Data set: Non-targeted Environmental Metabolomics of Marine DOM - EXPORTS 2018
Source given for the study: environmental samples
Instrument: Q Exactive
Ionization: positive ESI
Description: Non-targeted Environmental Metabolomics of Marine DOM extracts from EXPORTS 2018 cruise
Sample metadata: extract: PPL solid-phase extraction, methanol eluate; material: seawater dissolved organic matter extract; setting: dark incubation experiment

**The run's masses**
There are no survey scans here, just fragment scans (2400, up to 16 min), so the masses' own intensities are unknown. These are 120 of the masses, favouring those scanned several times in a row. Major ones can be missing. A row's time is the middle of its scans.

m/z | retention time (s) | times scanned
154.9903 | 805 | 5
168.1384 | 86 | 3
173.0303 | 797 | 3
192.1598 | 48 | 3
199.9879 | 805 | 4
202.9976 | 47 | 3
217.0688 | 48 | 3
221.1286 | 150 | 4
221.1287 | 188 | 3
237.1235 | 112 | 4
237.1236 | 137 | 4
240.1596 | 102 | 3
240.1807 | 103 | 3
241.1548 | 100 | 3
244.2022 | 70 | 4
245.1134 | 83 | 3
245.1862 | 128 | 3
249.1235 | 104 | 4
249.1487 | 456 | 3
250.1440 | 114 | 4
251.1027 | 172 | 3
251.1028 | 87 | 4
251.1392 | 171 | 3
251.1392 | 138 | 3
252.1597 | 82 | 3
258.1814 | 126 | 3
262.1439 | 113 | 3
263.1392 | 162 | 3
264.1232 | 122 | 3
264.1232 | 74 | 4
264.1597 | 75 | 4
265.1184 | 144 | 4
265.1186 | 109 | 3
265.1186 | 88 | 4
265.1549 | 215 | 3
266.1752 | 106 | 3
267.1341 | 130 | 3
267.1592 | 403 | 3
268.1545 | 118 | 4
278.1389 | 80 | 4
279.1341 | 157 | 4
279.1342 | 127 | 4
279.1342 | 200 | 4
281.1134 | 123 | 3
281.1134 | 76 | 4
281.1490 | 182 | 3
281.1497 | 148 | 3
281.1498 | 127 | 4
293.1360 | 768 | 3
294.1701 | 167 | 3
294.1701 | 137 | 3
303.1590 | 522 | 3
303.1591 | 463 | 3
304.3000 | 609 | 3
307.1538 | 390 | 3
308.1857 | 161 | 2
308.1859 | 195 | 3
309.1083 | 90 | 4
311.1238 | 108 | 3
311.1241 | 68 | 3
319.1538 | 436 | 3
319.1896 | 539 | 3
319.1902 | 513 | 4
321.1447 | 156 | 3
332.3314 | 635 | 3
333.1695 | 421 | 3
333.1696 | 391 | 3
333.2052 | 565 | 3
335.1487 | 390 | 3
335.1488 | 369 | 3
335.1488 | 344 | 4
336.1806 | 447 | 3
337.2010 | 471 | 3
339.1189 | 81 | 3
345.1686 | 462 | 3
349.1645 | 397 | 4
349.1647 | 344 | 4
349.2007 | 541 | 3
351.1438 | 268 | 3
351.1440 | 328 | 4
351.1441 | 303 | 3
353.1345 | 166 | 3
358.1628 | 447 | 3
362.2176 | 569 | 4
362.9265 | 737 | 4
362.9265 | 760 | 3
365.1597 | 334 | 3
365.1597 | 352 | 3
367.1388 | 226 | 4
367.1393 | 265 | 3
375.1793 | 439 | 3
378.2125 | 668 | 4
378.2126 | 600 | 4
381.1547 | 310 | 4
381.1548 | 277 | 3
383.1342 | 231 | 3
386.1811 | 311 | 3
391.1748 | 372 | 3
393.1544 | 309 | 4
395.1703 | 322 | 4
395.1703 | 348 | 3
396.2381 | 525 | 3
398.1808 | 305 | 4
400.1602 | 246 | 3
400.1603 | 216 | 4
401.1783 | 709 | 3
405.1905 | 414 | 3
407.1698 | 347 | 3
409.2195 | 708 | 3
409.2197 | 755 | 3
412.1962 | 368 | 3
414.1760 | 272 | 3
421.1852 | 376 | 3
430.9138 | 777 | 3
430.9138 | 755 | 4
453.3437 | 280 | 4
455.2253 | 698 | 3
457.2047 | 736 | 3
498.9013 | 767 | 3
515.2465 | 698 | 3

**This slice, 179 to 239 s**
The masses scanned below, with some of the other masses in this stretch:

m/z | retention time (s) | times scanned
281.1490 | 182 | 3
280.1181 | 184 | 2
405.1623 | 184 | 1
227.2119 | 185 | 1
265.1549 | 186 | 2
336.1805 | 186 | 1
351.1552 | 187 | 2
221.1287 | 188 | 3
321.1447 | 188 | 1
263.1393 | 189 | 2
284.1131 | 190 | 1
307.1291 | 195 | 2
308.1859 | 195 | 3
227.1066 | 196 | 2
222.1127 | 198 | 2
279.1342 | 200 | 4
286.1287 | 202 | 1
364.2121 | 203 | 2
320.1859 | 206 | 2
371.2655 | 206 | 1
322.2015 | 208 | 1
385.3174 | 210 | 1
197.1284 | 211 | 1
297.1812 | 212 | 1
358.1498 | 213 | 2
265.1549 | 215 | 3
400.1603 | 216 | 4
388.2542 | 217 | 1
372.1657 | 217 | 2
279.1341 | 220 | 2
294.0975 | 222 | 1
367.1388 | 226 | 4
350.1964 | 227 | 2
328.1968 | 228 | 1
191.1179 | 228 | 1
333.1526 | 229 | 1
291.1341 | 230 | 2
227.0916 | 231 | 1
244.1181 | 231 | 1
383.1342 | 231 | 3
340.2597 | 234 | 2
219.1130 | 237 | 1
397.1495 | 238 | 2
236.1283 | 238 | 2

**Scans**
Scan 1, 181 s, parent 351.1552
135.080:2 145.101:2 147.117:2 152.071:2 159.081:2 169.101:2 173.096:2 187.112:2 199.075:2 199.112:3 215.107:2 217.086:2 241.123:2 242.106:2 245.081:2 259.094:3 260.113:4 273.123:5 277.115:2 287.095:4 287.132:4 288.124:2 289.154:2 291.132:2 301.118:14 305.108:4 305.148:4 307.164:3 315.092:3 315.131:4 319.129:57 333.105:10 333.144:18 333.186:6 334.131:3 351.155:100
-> Tentative composition C17H23N2O6+. (p = 0.85).
Fragment ions: 199.112 C14H15O+; 260.113 C11H18NO6+ (C6H5N lost); 273.123 C15H17N2O3+ (C2H6O3 lost); 289.154 C16H21N2O3+ (CH2O3 lost); 301.118 C16H17N2O4+; 307.164 C16H23N2O4+ (CO2 lost); 319.129 C16H19N2O5+ (CH4O lost); 333.144 C17H21N2O5+ (H2O lost); 351.155 C17H23N2O6+ precursor

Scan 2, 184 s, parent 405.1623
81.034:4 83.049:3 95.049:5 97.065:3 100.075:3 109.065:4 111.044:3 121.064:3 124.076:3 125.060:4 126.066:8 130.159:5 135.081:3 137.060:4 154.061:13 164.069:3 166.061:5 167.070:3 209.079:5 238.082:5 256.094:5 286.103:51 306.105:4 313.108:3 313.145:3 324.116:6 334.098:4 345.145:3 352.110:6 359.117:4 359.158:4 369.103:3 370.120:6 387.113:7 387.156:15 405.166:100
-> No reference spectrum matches. Formula candidates: C15H25N4O9+, score 0.19. By mass alone: 154.061 C6H8N3O2+, 135.081 C9H11O+, 130.159 C8H20N+, 126.066 C5H8N3O+, 125.060 C7H9O2+, 124.076 C7H10NO+, 121.064 C8H9O+, 111.044 C6H7O2+, 109.065 C7H9O+, 100.075 C5H10NO+, 97.065 C6H9O+, 95.049 C6H7O+, 83.049 C5H7O+, 81.034 C5H5O+.

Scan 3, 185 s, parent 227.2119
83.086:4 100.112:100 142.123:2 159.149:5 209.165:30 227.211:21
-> Ion C13H27N2O+, likely [M+H]+ of C13H26N2O; structure open. (p = 0.83).
Fragment ions: 83.086 C6H11+; 100.112 C6H14N+; 159.149 C8H19N2O+ (C5H8 lost); 227.211 C13H27N2O+ precursor

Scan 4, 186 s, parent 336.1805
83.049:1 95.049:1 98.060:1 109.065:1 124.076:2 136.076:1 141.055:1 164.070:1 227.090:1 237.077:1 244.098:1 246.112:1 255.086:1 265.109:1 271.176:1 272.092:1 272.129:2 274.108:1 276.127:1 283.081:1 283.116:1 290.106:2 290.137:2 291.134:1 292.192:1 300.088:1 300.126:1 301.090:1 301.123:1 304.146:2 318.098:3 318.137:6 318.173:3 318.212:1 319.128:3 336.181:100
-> Tentative composition C18H26NO5+. This spectrum alone may not be enough to confirm it.

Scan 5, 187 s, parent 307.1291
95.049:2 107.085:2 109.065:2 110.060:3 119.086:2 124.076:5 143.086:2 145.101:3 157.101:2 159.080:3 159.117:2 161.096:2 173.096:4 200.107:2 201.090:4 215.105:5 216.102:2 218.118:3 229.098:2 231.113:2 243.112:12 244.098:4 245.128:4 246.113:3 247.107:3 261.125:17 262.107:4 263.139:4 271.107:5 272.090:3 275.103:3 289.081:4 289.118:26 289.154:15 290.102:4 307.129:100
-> Tentative composition C15H19N2O5+. (p = 0.85).
Fragment ions: 95.049 C6H7O+; 107.085 C8H11+; 109.065 C7H9O+; 110.060 C6H8NO+; 119.086 C9H11+; 124.076 C7H10NO+; 143.086 C11H11+; 145.101 C11H13+; 157.101 C12H13+; 159.080 C11H11O+; 159.117 C12H15+; 161.096 C11H13O+; 173.096 C12H13O+; 200.107 C13H14NO+; 216.102 C13H14NO2+ (C2H5NO3 lost); 218.118 C13H16NO2+ (C2H3NO3 lost); 229.098 C13H13N2O2+ (C2H6O3 lost); 231.113 C13H15N2O2+ (C2H4O3 lost); 243.112 C14H15N2O2+ (CH2O2 + H2O lost); 245.128 C14H17N2O2+ (CH2O3 lost); 246.113 C14H16NO3+ (CH3NO2 lost); 262.107 C14H16NO4+ (CH3NO lost); 263.139 C14H19N2O3+ (CO2 lost); 271.107 C15H15N2O3+ (2 H2O lost); 275.103 C14H15N2O4+ (CH4O lost); 289.118 C15H17N2O4+ (H2O lost); 290.102 C15H16NO5+ (NH3 lost); 307.129 C15H19N2O5+ precursor

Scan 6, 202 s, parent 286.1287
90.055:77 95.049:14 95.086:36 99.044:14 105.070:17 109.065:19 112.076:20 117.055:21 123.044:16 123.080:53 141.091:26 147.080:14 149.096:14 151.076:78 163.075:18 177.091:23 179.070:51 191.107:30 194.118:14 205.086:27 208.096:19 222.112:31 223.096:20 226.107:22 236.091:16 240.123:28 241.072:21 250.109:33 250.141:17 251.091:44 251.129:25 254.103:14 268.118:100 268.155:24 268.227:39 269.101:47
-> Ion C13H20NO6+, likely [M+H]+ of C13H19NO6; structure open. (p = 0.83).
Fragment ions: 90.055 C3H8NO2+; 95.049 C6H7O+; 95.086 C7H11+; 99.044 C5H7O2+; 105.070 C8H9+; 109.065 C7H9O+; 112.076 C6H10NO+; 117.055 C5H9O3+; 123.044 C7H7O2+; 141.091 C8H13O2+; 147.080 C10H11O+; 149.096 C10H13O+; 151.076 C9H11O2+; 163.075 C10H11O2+; 177.091 C11H13O2+; 179.070 C10H11O3+; 191.107 C12H15O2+ (CH5NO4 lost); 194.118 C11H16NO2+ (C2H4O4 lost); 205.086 C12H13O3+; 208.096 C11H14NO3+ (C2H6O3 lost); 222.112 C12H16NO3+ (CH2O2 + H2O lost); 223.096 C12H15O4+ (CH5NO2 lost); 226.107 C11H16NO4+ (C2H4O2 lost); 236.091 C12H14NO4+; 240.123 C12H18NO4+ (CH2O2 lost); 251.091 C13H15O5+ (H2O + NH3 lost); 254.103 C12H16NO5+ (CH4O lost); 268.118 C13H18NO5+ (H2O lost)

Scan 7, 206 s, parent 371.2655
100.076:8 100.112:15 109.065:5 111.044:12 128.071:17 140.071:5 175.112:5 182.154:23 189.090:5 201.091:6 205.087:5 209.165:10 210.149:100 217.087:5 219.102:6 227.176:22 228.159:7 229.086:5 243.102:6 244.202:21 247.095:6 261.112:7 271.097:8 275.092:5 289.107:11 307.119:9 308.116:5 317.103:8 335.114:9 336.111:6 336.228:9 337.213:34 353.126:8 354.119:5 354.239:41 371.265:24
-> Ion C18H35N4O4+, likely [M+H]+ of C18H34N4O4; structure open. (p = 0.91).
Structure candidates for C18H34N4O4 [M+H]+, most likely first: N'-[6-[(6-amino-6-oxohexanoyl)amino]hexyl]hexanediamide, NC(=O)CCCCC(=O)NCCCCCCNC(=O)CCCCC(N)=O, p=0.44; other, p=0.56
Fragment ions: 100.076 C5H10NO+; 100.112 C6H14N+; 109.065 C7H9O+; 111.044 C6H7O2+; 128.071 C6H10NO2+; 140.071 C7H10NO2+; 175.112 C12H15O+; 182.154 C11H20NO+; 189.090 C12H13O2+; 201.091 C13H13O2+; 209.165 C12H21N2O+; 210.149 C12H20NO2+; 227.176 C12H23N2O2+; 228.159 C12H22NO3+; 244.202 C12H26N3O2+; 336.228 C18H30N3O3+ (H2O + NH3 lost); 354.239 C18H32N3O4+ (NH3 lost); 371.265 C18H35N4O4+ precursor

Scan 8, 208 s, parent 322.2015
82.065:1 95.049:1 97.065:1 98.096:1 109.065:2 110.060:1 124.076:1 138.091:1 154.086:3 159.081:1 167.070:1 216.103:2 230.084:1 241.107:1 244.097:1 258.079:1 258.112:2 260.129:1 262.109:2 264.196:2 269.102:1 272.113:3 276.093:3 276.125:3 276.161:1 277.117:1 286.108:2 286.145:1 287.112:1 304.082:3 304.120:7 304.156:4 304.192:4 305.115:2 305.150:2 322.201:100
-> Tentative composition C18H28NO4+.

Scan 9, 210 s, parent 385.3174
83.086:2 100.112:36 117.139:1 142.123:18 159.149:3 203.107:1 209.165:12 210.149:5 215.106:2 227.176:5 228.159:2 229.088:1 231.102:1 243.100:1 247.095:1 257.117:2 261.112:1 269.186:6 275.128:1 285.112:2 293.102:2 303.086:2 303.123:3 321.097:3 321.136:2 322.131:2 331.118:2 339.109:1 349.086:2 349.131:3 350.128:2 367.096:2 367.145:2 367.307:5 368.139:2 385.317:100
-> Ion C20H41N4O3+, likely [M+H]+ of C20H40N4O3; structure open. (p = 0.96). Class: Carboxylic acids and derivatives.
Structure candidates for C20H40N4O3 [M+H]+, most likely first: CC(=O)NCCCCCCNC(=O)CCCCC(=O)NCCCCCCN (in silico), p=0.19; other, p=0.81
Fragment ions: 83.086 C6H11+; 100.112 C6H14N+; 142.123 C8H16NO+; 159.149 C8H19N2O+; 209.165 C12H21N2O+; 210.149 C12H20NO2+; 227.176 C12H23N2O2+; 228.159 C12H22NO3+; 269.186 C14H25N2O3+; 367.307 C20H39N4O2+ (H2O lost); 385.317 C20H41N4O3+ precursor

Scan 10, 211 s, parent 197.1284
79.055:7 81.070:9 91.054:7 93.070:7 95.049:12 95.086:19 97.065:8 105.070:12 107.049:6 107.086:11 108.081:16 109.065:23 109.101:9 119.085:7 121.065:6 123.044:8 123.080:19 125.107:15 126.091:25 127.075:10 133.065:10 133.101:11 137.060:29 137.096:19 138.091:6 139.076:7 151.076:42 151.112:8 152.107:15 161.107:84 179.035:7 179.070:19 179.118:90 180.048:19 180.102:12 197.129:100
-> The ion is C10H17N2O2+. (p = 0.98).
Fragment ions: 79.055 C6H7+; 81.070 C6H9+; 91.054 C7H7+; 93.070 C7H9+; 95.049 C6H7O+; 95.086 C7H11+; 97.065 C6H9O+; 105.070 C8H9+ (C2H8N2O2 lost); 107.049 C7H7O+ (C3H10N2O lost); 107.086 C8H11+ (C2H6N2O2 lost); 108.081 C7H10N+ (C3H7NO2 lost); 109.065 C7H9O+ (C3H8N2O lost); 109.101 C8H13+ (C2H4N2O2 lost); 119.085 C9H11+ (CH6N2O2 lost); 121.065 C8H9O+ (C2H8N2O lost); 123.044 C7H7O2+ (C3H10N2 lost); 125.107 C7H13N2+ (C3H4O2 lost); 126.091 C7H12NO+ (C3H5NO lost); 127.075 C7H11O2+ (C3H6N2 lost); 133.065 C9H9O+; 137.060 C8H9O2+ (C2H8N2 lost); 137.096 C9H13O+ (CH4N2O lost); 138.091 C8H12NO+ (C2H5NO lost); 139.076 C8H11O2+ (C2H6N2 lost); 151.076 C9H11O2+ (CH6N2 lost); 152.107 C9H14NO+ (CH3NO lost); 161.107 C10H13N2+ (2 H2O lost); 179.118 C10H15N2O+ (H2O lost); 180.102 C10H14NO2+ (NH3 lost); 197.129 C10H17N2O2+ precursor

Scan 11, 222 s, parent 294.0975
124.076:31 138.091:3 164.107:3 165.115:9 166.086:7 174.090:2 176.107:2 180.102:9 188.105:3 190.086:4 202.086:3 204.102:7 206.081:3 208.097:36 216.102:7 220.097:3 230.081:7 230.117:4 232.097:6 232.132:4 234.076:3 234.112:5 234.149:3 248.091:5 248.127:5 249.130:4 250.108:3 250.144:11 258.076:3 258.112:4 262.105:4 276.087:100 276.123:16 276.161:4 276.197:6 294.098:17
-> Ion C14H16NO6+, likely [M+H]+ of C14H15NO6; structure open. (p = 0.71).
Fragment ions: 124.076 C7H10NO+; 166.086 C9H12NO2+; 180.102 C10H14NO2+; 204.102 C12H14NO2+ (C2H2O4 lost); 208.097 C11H14NO3+ (C3H2O3 lost); 216.102 C13H14NO2+ (CH2O4 lost); 230.081 C13H12NO3+ (CH2O2 + H2O lost); 232.097 C13H14NO3+ (CH2O3 lost); 248.091 C13H14NO4+ (CH2O2 lost); 276.087 C14H14NO5+ (H2O lost); 294.098 C14H16NO6+ precursor

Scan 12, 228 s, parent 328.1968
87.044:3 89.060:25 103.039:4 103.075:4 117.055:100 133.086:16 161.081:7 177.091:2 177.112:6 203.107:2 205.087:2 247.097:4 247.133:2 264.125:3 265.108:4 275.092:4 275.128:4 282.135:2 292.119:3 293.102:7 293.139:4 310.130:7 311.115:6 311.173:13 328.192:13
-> Tentatively COC(=O)COCCOCCOCCOCCOCCO or a related isomer (C13H26O8, [M+NH4]+). (p = 0.52).
Structure candidates for C13H26O8 [M+NH4]+, most likely first: COC(=O)COCCOCCOCCOCCOCCO, p=0.24; other, p=0.76
Fragment ions: 89.060 C4H9O2+; 117.055 C5H9O3+; 133.086 C6H13O3+; 161.081 C7H13O4+; 177.112 C8H17O4+

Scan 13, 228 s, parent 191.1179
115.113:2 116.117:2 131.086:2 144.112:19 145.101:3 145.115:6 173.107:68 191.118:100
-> The ion is C11H15N2O+. (p = 0.99).
Fragment ions: 173.107 C11H13N2+ (H2O lost); 191.118 C11H15N2O+ precursor

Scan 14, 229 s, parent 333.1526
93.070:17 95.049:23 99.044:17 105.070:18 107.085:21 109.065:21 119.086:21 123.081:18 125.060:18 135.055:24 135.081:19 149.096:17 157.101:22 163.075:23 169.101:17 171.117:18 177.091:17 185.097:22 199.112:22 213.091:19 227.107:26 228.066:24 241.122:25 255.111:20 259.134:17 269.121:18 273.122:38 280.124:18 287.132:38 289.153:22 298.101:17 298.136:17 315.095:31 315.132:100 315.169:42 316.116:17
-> Comes out with scan 12, and together they fit one molecule, C13H26O8, as [M+NH4]+ there and [M+Na]+ here. From this scan alone: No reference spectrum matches. Formula: undetermined. By mass alone: 171.117 C13H15+, 169.101 C13H13+, 157.101 C12H13+, 149.096 C10H13O+, 135.081 C9H11O+, 125.060 C7H9O2+, 119.086 C9H11+, 109.065 C7H9O+, 107.085 C8H11+, 105.070 C8H9+, 99.044 C5H7O2+, 95.049 C6H7O+, 93.070 C7H9+.

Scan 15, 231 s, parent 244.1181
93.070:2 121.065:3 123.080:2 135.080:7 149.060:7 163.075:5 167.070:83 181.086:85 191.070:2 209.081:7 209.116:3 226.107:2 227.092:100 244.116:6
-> Ion C11H18NO5+, likely [M+NH4]+ of C11H14O5; structure open. (p = 0.86).
Fragment ions: 135.080 C9H11O+; 149.060 C9H9O2+; 163.075 C10H11O2+; 167.070 C9H11O3+ (C2H7NO2 lost); 181.086 C10H13O3+ (CH5NO2 lost); 209.081 C11H13O4+ (H2O + NH3 lost); 227.092 C11H15O5+ (NH3 lost); 244.116 C11H18NO5+ precursor

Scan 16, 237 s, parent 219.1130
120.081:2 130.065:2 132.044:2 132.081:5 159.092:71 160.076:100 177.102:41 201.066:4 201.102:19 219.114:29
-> Ion C12H15N2O2+, likely [M+H]+ of C12H14N2O2; structure open. (p = 1.00). Class: Indoles and derivatives.
Structure candidates for C12H14N2O2 [M+H]+, most likely first: N-Acetylserotonin, CC(=O)NCCc1c[nH]c2ccc(O)cc12, p=0.11; 3a-acetoxyl-1,2,3,3a,8,8a-hexahydropyrrolo-[2,3-b]indol, CC(=O)OC12CCNC1Nc1ccccc12, p=0.03; other, p=0.86
Fragment ions: 132.081 C9H10N+ (C3H5NO2 lost); 159.092 C10H11N2+ (C2H4O2 lost); 160.076 C10H10NO+ (C2H5NO lost); 177.102 C10H13N2O+ (C2H2O lost); 201.102 C12H13N2O+ (H2O lost); 219.114 C12H15N2O2+ precursor

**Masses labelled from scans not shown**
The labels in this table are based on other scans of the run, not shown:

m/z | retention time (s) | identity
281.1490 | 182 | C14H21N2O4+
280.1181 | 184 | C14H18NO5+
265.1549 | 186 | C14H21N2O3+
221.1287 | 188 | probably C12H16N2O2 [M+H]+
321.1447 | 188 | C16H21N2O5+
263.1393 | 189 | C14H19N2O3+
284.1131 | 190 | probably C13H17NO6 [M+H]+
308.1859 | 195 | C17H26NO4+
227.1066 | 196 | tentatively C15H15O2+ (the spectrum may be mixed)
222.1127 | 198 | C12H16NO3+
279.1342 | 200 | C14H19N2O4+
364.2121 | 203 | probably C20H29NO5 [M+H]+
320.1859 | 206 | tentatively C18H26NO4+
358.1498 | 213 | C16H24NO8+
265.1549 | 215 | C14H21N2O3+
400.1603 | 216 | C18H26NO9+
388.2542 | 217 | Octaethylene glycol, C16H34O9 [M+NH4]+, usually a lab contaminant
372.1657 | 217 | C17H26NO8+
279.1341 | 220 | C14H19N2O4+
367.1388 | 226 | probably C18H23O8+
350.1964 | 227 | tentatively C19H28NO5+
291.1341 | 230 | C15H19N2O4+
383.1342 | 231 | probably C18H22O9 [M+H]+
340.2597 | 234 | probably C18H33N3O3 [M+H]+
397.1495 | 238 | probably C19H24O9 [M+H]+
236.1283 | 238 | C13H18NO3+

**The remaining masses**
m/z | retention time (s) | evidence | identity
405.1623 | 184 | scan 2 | not assigned
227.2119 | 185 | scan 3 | probably C13H26N2O [M+H]+
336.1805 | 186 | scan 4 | tentatively C18H26NO5+
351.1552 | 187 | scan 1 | tentatively C17H23N2O6+
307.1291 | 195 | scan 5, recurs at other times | tentatively C15H19N2O5+ (perhaps background, or a peak's tail)
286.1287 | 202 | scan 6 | probably C13H19NO6 [M+H]+
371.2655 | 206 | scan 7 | probably C18H34N4O4 [M+H]+
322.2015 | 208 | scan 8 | tentatively C18H28NO4+
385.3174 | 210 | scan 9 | probably C20H40N4O3 [M+H]+
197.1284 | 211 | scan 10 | C10H17N2O2+
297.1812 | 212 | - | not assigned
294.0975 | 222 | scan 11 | probably C14H15NO6 [M+H]+
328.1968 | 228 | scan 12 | tentatively COC(=O)COCCOCCOCCOCCOCCO or an isomer, C13H26O8 [M+NH4]+, usually a lab contaminant
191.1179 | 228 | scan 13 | C11H15N2O+
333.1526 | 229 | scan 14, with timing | probably [M+Na]+ of the molecule that gives 328.1968 (tentatively COC(=O)COCCOCCOCCOCCOCCO or an isomer), usually a lab contaminant
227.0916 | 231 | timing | probably [M+H]+ of the molecule that gives 244.1181 (C11H14O5)
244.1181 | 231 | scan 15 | probably C11H14O5 [M+NH4]+
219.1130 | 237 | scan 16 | probably C12H14N2O2 [M+H]+

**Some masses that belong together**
- At 228 s, 2 masses probably come from one molecule, tentatively COC(=O)COCCOCCOCCOCCOCCO or an isomer (C13H26O8), usually a lab contaminant: 328.1968 [M+NH4]+ and 333.1526 [M+Na]+.
- At 231 s, 2 masses probably come from one molecule, C11H14O5: 244.1181 [M+NH4]+ and 227.0916 [M+H]+.